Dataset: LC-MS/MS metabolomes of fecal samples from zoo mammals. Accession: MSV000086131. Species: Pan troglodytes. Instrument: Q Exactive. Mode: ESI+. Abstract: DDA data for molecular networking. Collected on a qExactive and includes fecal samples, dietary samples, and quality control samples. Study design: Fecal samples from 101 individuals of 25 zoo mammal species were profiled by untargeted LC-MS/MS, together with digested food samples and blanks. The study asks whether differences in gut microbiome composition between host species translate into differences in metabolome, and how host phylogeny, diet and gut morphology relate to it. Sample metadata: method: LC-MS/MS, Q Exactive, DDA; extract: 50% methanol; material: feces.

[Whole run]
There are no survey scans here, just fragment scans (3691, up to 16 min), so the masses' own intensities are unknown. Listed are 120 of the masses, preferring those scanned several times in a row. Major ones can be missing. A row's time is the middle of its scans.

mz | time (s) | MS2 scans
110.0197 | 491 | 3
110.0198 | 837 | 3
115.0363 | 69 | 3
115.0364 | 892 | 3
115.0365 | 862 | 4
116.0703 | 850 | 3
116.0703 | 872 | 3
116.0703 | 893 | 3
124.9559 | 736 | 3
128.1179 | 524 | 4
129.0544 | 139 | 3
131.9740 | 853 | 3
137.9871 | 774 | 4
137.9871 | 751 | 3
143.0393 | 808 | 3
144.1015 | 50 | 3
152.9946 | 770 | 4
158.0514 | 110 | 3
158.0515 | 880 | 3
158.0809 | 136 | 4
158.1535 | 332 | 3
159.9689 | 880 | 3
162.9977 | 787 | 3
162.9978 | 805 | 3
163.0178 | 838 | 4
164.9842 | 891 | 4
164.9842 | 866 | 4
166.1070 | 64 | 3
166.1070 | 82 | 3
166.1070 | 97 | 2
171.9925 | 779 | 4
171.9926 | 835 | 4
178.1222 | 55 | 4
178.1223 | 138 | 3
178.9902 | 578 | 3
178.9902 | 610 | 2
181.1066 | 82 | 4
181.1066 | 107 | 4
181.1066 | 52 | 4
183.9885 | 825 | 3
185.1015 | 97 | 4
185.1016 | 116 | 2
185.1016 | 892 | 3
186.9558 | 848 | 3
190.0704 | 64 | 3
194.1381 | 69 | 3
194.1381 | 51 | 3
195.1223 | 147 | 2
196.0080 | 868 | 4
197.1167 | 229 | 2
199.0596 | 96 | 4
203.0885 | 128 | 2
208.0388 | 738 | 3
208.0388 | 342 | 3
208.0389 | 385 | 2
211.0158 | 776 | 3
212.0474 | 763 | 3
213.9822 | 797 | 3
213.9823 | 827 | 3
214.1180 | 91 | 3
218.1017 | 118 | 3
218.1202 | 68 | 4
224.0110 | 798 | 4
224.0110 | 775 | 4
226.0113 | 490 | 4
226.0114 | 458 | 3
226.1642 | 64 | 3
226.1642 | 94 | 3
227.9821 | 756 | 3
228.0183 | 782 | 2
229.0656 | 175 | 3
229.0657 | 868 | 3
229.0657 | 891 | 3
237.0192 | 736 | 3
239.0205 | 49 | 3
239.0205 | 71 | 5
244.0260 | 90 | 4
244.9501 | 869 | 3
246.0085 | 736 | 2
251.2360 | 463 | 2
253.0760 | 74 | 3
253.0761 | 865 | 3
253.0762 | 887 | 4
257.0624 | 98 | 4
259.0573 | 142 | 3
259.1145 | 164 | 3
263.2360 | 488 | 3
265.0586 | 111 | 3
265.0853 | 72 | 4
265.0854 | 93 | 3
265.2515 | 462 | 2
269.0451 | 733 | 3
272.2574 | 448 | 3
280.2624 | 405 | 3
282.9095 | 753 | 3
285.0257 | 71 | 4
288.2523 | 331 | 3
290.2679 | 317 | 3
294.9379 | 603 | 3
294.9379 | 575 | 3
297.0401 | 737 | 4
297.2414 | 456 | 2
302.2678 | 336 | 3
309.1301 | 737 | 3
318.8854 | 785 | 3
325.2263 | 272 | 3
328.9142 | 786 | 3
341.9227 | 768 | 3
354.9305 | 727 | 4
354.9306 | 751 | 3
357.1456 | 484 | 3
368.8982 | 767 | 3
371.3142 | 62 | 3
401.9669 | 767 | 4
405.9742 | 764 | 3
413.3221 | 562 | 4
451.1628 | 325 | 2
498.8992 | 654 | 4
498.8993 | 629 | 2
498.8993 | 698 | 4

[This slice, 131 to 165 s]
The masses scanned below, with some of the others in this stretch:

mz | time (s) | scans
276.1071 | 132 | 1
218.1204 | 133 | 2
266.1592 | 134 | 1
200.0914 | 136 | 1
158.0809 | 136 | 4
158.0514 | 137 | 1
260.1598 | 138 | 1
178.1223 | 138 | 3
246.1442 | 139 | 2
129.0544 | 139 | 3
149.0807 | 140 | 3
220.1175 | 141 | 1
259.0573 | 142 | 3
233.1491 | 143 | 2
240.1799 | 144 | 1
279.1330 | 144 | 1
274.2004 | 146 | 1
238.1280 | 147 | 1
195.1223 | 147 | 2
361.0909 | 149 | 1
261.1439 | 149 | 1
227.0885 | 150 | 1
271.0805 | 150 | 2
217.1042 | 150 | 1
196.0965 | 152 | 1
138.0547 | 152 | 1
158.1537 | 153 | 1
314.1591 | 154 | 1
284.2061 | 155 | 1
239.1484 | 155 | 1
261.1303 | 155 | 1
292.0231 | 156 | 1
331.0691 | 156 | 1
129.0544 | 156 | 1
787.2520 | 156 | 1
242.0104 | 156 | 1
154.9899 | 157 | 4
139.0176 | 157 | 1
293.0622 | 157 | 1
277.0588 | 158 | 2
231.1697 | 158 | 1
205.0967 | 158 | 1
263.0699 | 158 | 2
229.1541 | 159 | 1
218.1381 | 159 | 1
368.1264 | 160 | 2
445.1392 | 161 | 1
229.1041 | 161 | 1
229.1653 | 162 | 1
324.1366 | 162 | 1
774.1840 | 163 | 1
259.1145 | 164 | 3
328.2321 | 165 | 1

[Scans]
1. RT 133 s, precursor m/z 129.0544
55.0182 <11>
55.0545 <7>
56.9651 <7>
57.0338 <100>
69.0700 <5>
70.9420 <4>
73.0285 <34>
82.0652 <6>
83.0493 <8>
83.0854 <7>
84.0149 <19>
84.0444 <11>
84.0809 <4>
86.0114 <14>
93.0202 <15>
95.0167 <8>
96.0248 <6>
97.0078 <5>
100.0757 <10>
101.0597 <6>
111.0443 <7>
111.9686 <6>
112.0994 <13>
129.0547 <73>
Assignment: Ion formula C6H9O3+; adduct and structure open.
Peak formulas, by exact mass:
  129.0547: C6H9O3+ (precursor)
  111.0443: C6H7O2+
  101.0597: C5H9O2+
  83.0493: C5H7O+
  73.0285: C3H5O2+
  57.0338: C3H5O+
  55.0545: C4H7+
  55.0182: C3H3O+

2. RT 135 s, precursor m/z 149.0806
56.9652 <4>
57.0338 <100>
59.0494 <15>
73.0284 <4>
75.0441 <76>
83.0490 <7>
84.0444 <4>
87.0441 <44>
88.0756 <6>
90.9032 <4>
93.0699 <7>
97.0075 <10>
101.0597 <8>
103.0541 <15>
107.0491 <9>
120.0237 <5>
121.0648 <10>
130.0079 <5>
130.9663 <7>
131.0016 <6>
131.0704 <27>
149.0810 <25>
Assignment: Ion formula C6H13O4+; adduct and structure open.
Peak formulas, by exact mass:
  149.0810: C6H13O4+ (precursor)
  131.0704: C6H11O3+
  101.0597: C5H9O2+
  87.0441: C4H7O2+
  83.0490: C5H7O+
  75.0441: C3H7O2+
  73.0284: C3H5O2+
  59.0494: C3H7O+
  57.0338: C3H5O+

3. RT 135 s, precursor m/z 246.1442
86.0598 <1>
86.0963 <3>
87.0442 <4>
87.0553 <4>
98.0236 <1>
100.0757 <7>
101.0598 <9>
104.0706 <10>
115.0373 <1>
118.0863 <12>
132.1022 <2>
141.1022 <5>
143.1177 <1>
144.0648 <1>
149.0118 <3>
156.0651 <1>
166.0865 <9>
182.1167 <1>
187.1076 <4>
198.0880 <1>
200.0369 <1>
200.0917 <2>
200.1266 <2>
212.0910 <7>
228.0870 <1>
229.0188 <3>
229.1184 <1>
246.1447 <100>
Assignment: Ion C10H20N3O4+, likely [M+H]+ of C10H19N3O4; structure open. Class: Carboxylic acids and derivatives.
Peak formulas, by exact mass:
  246.1447: C10H20N3O4+ (precursor)
  229.1184: C10H17N2O4+
  200.0917: C9H14NO4+
  198.0880: C8H12N3O3+
  187.1076: C8H15N2O3+
  166.0865: C9H12NO2+
  156.0651: C7H10NO3+
  144.0648: C6H10NO3+
  143.1177: C7H15N2O+
  141.1022: C7H13N2O+
  132.1022: C6H14NO2+
  118.0863: C5H12NO2+
  104.0706: C4H10NO2+
  101.0598: C5H9O2+
  100.0757: C5H10NO+
  98.0236: C4H4NO2+
  87.0553: C3H7N2O+
  87.0442: C4H7O2+
  86.0963: C5H12N+
  86.0598: C4H8NO+
Structure candidates for C10H19N3O4 [M+H]+, most likely first:
  Asparaginyl-Isoleucine, CCC(C)C(NC(=O)C(N)CC(N)=O)C(=O)O: 0.06
  Asn-Leu, CC(C)CC(NC(=O)C(N)CC(N)=O)C(=O)O: 0.05
  none of these: 0.89

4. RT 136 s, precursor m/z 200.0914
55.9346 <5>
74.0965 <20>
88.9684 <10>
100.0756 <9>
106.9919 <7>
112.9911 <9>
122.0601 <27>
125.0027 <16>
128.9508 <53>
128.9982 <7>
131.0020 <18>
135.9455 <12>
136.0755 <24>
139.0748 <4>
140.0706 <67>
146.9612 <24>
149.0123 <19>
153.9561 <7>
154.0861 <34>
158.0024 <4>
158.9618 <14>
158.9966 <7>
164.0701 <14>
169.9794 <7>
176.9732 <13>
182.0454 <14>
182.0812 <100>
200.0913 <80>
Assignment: Ion formula C9H14NO4+; adduct and structure open.
Peak formulas, by exact mass:
  200.0913: C9H14NO4+ (precursor)
  182.0812: C9H12NO3+
  164.0701: C9H10NO2+
  154.0861: C8H12NO2+
  140.0706: C7H10NO2+
  139.0748: C8H11O2+
  136.0755: C8H10NO+
  122.0601: C7H8NO+
  100.0756: C5H10NO+

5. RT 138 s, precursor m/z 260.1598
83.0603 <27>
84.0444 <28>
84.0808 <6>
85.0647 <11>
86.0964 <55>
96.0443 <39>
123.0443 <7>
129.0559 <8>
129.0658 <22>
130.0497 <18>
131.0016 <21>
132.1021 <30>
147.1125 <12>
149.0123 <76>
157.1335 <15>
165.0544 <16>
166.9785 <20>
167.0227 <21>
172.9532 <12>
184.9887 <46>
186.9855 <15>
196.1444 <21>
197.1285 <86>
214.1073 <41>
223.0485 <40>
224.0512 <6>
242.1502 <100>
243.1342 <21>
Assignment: Ion C11H22N3O4+, likely [M+H]+ of C11H21N3O4; structure open. Class: Carboxylic acids and derivatives.
Peak formulas, by exact mass:
  243.1342: C11H19N2O4+
  242.1502: C11H20N3O3+
  214.1073: C10H16NO4+
  197.1285: C10H17N2O2+
  196.1444: C10H18N3O+
  157.1335: C8H17N2O+
  147.1125: C6H15N2O2+
  132.1021: C6H14NO2+
  130.0497: C5H8NO3+
  129.0658: C5H9N2O2+
  123.0443: C7H7O2+
  96.0443: C5H6NO+
  86.0964: C5H12N+
  85.0647: C5H9O+
  84.0808: C5H10N+
  84.0444: C4H6NO+
  83.0603: C4H7N2+

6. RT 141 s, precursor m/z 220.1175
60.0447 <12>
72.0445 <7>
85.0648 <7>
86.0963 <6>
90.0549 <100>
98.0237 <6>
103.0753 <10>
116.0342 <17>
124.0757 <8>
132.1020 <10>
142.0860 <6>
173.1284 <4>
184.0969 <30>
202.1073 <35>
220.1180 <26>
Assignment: Level 2: pantothenic acid | C9H17NO5 | [M+H]+ | CC(C)(CO)C(O)C(=O)NCCC(=O)O Stereochemistry is not determined. Compound class: Organooxygen compounds.
Peak formulas, by exact mass:
  220.1180: C9H18NO5+ (precursor)
  202.1073: C9H16NO4+
  184.0969: C9H14NO3+
  142.0860: C7H12NO2+
  124.0757: C7H10NO+
  116.0342: C4H6NO3+ (piece *C(=O)NCCC(=O)O)
  103.0753: C5H11O2+ (piece *C(O)C(C)(C)CO)
  98.0237: C4H4NO2+
  90.0549: C3H8NO2+
  86.0963: C5H12N+
  85.0648: C5H9O+
  72.0445: C3H6NO+

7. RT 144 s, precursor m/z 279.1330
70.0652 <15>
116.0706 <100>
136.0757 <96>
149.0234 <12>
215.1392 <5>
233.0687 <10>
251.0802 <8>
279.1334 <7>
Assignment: [M+H]+ of tyrosyl-proline (C14H18N2O4); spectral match. NC(Cc1ccc(O)cc1)C(=O)N1CCCC1C(=O)O. Belongs to Carboxylic acids and derivatives.
Peak formulas, by exact mass:
  279.1334: C14H19N2O4+ (precursor)
  149.0234: C8H5O3+
  136.0757: C8H10NO+ tyrosine immonium
  116.0706: C5H10NO2+ (piece *N1CCCC1C(=O)O)
  70.0652: C4H8N+ pyrrolinium (proline/pyrrolidine immonium)

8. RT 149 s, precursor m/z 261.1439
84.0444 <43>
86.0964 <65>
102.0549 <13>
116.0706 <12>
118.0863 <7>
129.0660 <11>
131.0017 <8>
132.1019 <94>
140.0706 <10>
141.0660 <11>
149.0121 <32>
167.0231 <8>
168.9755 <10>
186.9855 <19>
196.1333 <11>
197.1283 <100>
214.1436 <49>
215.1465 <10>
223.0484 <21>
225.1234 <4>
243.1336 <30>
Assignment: Ion C11H21N2O5+, likely [M+H]+ of C11H20N2O5; structure open. Class: Carboxylic acids and derivatives.
Peak formulas, by exact mass:
  243.1336: C11H19N2O4+
  225.1234: C11H17N2O3+
  197.1283: C10H17N2O2+
  141.0660: C6H9N2O2+
  140.0706: C7H10NO2+
  132.1019: C6H14NO2+
  129.0660: C5H9N2O2+
  118.0863: C5H12NO2+
  116.0706: C5H10NO2+
  102.0549: C4H8NO2+
  86.0964: C5H12N+
  84.0444: C4H6NO+
Structure candidates for C11H20N2O5 [M+H]+, most likely first:
  Glu-Leu, CC(C)CC(NC(=O)C(N)CCC(=O)O)C(=O)O: 0.50
  glutamylisoleucine, CCC(C)C(NC(=O)C(N)CCC(=O)O)C(=O)O: 0.04
  none of these: 0.46

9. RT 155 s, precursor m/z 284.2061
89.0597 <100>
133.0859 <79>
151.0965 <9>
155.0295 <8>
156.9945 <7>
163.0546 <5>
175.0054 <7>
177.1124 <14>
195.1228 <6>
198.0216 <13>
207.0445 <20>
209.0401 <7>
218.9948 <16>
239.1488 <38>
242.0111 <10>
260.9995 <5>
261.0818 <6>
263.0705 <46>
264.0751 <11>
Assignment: Ion C12H30NO6+, likely [M+NH4]+ of C12H26O6; structure open. Class: Organooxygen compounds. This scan alone may not settle the call.
Peak formulas, by exact mass:
  239.1488: C10H23O6+
  195.1228: C8H19O5+
  151.0965: C6H15O4+
  133.0859: C6H13O3+
  89.0597: C4H9O2+
Structure candidates for C12H26O6 [M+NH4]+, most likely first:
  3,6,9,12,15-Pentaoxaheptadecan-1-ol, CCOCCOCCOCCOCCOCCO: 0.49
  none of these: 0.51

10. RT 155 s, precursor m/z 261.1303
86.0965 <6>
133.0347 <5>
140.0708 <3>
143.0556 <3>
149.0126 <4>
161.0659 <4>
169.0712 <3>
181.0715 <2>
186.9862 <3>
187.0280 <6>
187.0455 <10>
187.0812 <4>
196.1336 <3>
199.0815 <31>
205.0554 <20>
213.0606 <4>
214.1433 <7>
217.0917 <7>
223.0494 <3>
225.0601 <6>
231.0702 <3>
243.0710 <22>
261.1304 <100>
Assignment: By mass alone: 86.0965 C5H12N+. Often a marker: 86.0965 (leucine or isoleucine immonium); isomers are possible.

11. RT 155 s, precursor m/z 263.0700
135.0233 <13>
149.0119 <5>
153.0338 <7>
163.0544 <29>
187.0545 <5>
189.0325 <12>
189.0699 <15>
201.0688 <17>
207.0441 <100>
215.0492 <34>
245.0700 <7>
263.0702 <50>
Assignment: Precursor loses C2H2O3 to 189.0699. By mass alone: 163.0544 C13H7+. Candidate ion formulas, none certain: C17H11O3+, score 0.22.

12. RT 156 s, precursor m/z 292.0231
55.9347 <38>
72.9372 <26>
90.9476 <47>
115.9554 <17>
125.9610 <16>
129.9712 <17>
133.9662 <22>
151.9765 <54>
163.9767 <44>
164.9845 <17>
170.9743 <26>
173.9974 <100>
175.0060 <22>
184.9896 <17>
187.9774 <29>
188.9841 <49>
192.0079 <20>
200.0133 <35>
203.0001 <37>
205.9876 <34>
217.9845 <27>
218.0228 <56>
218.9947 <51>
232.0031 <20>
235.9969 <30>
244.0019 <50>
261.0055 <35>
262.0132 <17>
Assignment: Likely iron adduct ion: FeC9H16O7+.

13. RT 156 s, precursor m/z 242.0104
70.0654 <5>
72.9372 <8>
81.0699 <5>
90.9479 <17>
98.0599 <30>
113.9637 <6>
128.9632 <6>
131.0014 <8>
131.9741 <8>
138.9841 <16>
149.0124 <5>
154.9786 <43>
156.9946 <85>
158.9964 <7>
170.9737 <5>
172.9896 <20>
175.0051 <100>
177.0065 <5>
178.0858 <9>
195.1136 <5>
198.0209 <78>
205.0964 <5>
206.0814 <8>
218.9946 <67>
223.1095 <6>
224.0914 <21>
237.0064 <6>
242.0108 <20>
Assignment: Likely iron adduct ion: FeC8H12NO4+.

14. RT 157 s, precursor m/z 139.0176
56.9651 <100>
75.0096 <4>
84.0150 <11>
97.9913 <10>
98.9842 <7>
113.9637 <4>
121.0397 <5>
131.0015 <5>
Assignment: Likely calcium adduct ion: CaC4H7N2O+.

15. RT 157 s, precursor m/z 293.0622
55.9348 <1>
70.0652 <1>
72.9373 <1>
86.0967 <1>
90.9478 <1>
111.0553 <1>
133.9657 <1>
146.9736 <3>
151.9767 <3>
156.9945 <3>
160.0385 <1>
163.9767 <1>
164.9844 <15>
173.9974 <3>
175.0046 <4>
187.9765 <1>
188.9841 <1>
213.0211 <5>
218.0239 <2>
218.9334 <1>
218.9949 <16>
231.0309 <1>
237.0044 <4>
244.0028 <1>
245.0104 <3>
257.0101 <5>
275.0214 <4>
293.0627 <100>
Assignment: Ion formula C12H14NaO7+; adduct and structure open. Another ion of the same compound would help confirm this.

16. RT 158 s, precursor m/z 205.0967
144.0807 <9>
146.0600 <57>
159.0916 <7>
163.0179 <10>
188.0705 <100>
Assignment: C11H12N2O2, seen as [M+H]+. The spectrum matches Tryptophan, c1[nH]c2ccccc2c1CC(N)C(=O)O (MSI level 2). Ambiguous: O=C(O)CNCc1c[nH]c2ccccc12 fits too. Belongs to Organoheterocyclic compounds > Indoles and derivatives.
Peak formulas, by exact mass:
  188.0705: C11H10NO2+
  159.0916: C10H11N2+
  146.0600: C9H8NO+
  144.0807: C10H10N+

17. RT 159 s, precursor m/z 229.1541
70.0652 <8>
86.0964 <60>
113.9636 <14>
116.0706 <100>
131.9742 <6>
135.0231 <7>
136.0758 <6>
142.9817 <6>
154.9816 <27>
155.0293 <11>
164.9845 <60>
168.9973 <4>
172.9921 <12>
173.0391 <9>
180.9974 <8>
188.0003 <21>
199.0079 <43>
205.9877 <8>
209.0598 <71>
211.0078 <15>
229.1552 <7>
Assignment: Ion C11H21N2O3+, likely [M+H]+ of C11H20N2O3; structure open. Much of the strong signal is not assigned to this ion.

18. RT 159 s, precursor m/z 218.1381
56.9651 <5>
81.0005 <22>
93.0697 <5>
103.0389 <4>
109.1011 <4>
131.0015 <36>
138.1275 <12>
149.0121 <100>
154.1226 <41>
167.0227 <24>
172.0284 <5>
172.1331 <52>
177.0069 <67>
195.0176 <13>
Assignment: Tentative composition C10H20NO4+. Much of the strong signal is not assigned to this ion.

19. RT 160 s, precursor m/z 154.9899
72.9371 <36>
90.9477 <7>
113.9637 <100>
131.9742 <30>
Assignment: Likely inorganic or metal-containing ion.

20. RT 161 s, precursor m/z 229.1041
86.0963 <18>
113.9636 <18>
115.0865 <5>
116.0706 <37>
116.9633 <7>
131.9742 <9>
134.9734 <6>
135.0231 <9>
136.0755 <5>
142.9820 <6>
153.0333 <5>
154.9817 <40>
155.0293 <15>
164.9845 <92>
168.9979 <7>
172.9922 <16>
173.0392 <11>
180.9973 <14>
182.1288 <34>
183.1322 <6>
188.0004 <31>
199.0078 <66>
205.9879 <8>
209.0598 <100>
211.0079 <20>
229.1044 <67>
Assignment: By mass alone: 136.0755 C8H10NO+, 86.0963 C5H12N+. Often a marker: 86.0963 (leucine or isoleucine immonium); isomers are possible.

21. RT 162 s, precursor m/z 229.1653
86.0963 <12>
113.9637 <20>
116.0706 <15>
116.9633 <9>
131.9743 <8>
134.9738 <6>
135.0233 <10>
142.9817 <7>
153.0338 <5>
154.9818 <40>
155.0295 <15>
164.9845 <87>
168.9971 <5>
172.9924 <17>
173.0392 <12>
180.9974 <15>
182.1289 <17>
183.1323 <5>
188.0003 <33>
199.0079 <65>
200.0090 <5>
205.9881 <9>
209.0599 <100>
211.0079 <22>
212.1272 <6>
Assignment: Tentative composition C10H21N4O2+. The call may need more than this one scan. Much of the strong signal is not assigned to this ion.

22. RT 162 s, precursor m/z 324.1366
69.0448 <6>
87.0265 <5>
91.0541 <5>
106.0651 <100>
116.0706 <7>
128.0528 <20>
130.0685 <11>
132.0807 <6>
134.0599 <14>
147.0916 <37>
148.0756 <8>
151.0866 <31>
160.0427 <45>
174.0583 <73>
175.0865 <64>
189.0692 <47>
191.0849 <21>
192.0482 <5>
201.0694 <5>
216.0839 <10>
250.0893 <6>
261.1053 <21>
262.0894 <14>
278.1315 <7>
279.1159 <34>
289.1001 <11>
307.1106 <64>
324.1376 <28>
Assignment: Likely CC1(C)SC(CNC(=O)C(N)c2ccccc2)NC1C(=O)O (C15H21N3O3S, [M+H]+). Class: Carboxylic acids and derivatives.
Peak formulas, by exact mass:
  324.1376: C15H22N3O3S+ (precursor)
  307.1106: C15H19N2O3S+
  289.1001: C15H17N2O2S+
  279.1159: C14H19N2O2S+
  278.1315: C14H20N3OS+
  262.0894: C14H16NO2S+
  261.1053: C14H17N2OS+
  250.0893: C13H16NO2S+
  216.0839: C13H14NS+
  201.0694: C8H13N2O2S+
  192.0482: C10H10NOS+
  191.0849: C7H15N2O2S+ (piece *NCC1NC(C(=O)O)C(C)(C)S1)
  189.0692: C7H13N2O2S+ (piece *NCC1NC(C(=O)O)C(C)(C)S1)
  175.0865: C10H11N2O+
  174.0583: C7H12NO2S+ (piece *CC1NC(C(=O)O)C(C)(C)S1)
  160.0427: C6H10NO2S+ (piece *C1NC(C(=O)O)C(C)(C)S1)
  151.0866: C8H11N2O+ (piece *NC(=O)C(N)c1ccccc1)
  148.0756: C9H10NO+
  147.0916: C9H11N2+
  134.0599: C8H8NO+ (piece *C(=O)C(N)c1ccccc1)
  132.0807: C9H10N+
  130.0685: C6H12NS+
  128.0528: C6H10NS+
  116.0706: C5H10NO2+
  106.0651: C7H8N+ (piece *C(N)c1ccccc1)
  91.0541: C7H7+ benzyl/tropylium
  87.0265: C4H7S+
  69.0448: C3H5N2+
Structure candidates for C15H21N3O3S [M+H]+, most likely first:
  CC1(C)SC(CNC(=O)C(N)c2ccccc2)NC1C(=O)O: 0.71
  none of these: 0.29

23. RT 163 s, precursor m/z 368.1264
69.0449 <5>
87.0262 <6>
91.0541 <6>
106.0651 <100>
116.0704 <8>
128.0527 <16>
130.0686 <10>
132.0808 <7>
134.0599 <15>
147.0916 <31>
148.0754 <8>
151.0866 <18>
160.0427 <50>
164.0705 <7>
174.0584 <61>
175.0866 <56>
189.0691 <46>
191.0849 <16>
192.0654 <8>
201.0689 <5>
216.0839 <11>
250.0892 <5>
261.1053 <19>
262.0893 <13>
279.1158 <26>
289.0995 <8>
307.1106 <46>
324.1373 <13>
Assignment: Tentatively CC1(C)SC(C(NC(=O)C(N)c2ccccc2)C(=O)O)NC1C(=O)O or a related isomer (C16H21N3O5S, [M+H]+). Class: Carboxylic acids and derivatives.
Peak formulas, by exact mass:
  324.1373: C15H22N3O3S+
  307.1106: C15H19N2O3S+
  289.0995: C15H17N2O2S+
  279.1158: C14H19N2O2S+
  262.0893: C14H16NO2S+
  261.1053: C14H17N2OS+
  250.0892: C13H16NO2S+
  216.0839: C13H14NS+
  192.0654: C10H10NO3+
  175.0866: C10H11N2O+
  174.0584: C7H12NO2S+
  164.0705: C9H10NO2+
  160.0427: C6H10NO2S+
  151.0866: C8H11N2O+
  148.0754: C9H10NO+
  147.0916: C9H11N2+
  134.0599: C8H8NO+
  132.0808: C9H10N+
  130.0686: C6H12NS+
  128.0527: C6H10NS+
  116.0704: C5H10NO2+
  106.0651: C7H8N+
  91.0541: C7H7+
  87.0262: C4H7S+
  69.0449: C3H5N2+

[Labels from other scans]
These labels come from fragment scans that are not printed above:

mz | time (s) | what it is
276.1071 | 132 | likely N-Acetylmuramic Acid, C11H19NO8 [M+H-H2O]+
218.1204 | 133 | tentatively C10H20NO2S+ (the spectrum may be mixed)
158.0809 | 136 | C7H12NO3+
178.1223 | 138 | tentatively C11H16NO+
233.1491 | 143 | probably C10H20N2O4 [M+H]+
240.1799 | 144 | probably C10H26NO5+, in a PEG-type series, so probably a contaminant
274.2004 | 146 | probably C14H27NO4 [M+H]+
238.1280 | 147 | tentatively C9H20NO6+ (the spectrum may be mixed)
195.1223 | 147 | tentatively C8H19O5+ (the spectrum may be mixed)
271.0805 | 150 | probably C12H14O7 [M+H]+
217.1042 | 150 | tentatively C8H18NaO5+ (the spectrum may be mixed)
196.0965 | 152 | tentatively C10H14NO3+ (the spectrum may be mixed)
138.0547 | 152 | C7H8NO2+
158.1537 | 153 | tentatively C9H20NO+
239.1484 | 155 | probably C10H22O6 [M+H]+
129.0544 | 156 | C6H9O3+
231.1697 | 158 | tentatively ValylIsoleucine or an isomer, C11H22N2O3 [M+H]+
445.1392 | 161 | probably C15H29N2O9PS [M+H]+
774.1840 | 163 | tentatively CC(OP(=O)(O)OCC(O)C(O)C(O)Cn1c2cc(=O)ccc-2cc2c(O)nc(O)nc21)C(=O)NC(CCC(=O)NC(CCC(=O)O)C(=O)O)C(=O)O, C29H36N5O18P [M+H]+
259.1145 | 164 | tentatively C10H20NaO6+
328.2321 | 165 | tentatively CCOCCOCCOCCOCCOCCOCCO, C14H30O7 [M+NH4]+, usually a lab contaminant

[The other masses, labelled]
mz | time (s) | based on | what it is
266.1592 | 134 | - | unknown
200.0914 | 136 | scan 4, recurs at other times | C9H14NO4+ (perhaps background, or a peak's tail)
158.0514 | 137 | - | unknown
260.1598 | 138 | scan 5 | probably C11H21N3O4 [M+H]+
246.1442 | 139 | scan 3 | probably C10H19N3O4 [M+H]+
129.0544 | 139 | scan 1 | C6H9O3+
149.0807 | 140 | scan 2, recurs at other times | C6H13O4+ (perhaps background, or a peak's tail)
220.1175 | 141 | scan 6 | putatively pantothenic acid, C9H17NO5 [M+H]+
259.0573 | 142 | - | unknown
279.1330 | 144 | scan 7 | putatively tyrosyl-proline, C14H18N2O4 [M+H]+
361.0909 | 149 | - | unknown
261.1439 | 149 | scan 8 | probably C11H20N2O5 [M+H]+
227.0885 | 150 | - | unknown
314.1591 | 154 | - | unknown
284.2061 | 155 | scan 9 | probably C12H26O6 [M+NH4]+, in a PEG-type series, so probably a contaminant
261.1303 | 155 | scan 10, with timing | probably [M+Na]+ of the molecule that gives 239.1484 (C10H22O6)
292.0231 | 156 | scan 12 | probably an iron adduct ion
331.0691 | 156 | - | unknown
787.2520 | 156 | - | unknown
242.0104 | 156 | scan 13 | probably an iron adduct ion
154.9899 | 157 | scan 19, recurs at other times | probably an inorganic or metal-containing ion (perhaps background, or a peak's tail)
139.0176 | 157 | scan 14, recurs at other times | probably a calcium adduct ion (perhaps background, or a peak's tail)
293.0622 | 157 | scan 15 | probably C12H14NaO7+
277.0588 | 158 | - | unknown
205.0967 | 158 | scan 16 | putatively Tryptophan or an isomer, C11H12N2O2 [M+H]+
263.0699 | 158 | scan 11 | unknown
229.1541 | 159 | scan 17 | probably C11H20N2O3 [M+H]+ (the spectrum may be mixed)
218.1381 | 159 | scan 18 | tentatively C10H20NO4+ (the spectrum may be mixed)
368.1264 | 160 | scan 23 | tentatively CC1(C)SC(C(NC(=O)C(N)c2ccccc2)C(=O)O)NC1C(=O)O or an isomer, C16H21N3O5S [M+H]+
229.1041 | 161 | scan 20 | unknown
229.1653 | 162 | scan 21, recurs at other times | tentatively C10H21N4O2+ (the spectrum may be mixed) (perhaps background, or a peak's tail)
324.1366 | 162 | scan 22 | likely CC1(C)SC(CNC(=O)C(N)c2ccccc2)NC1C(=O)O, C15H21N3O3S [M+H]+

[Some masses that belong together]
- At 155 s, 2 masses probably come from one molecule, C10H22O6: 239.1484 [M+H]+ and 261.1303 [M+Na]+.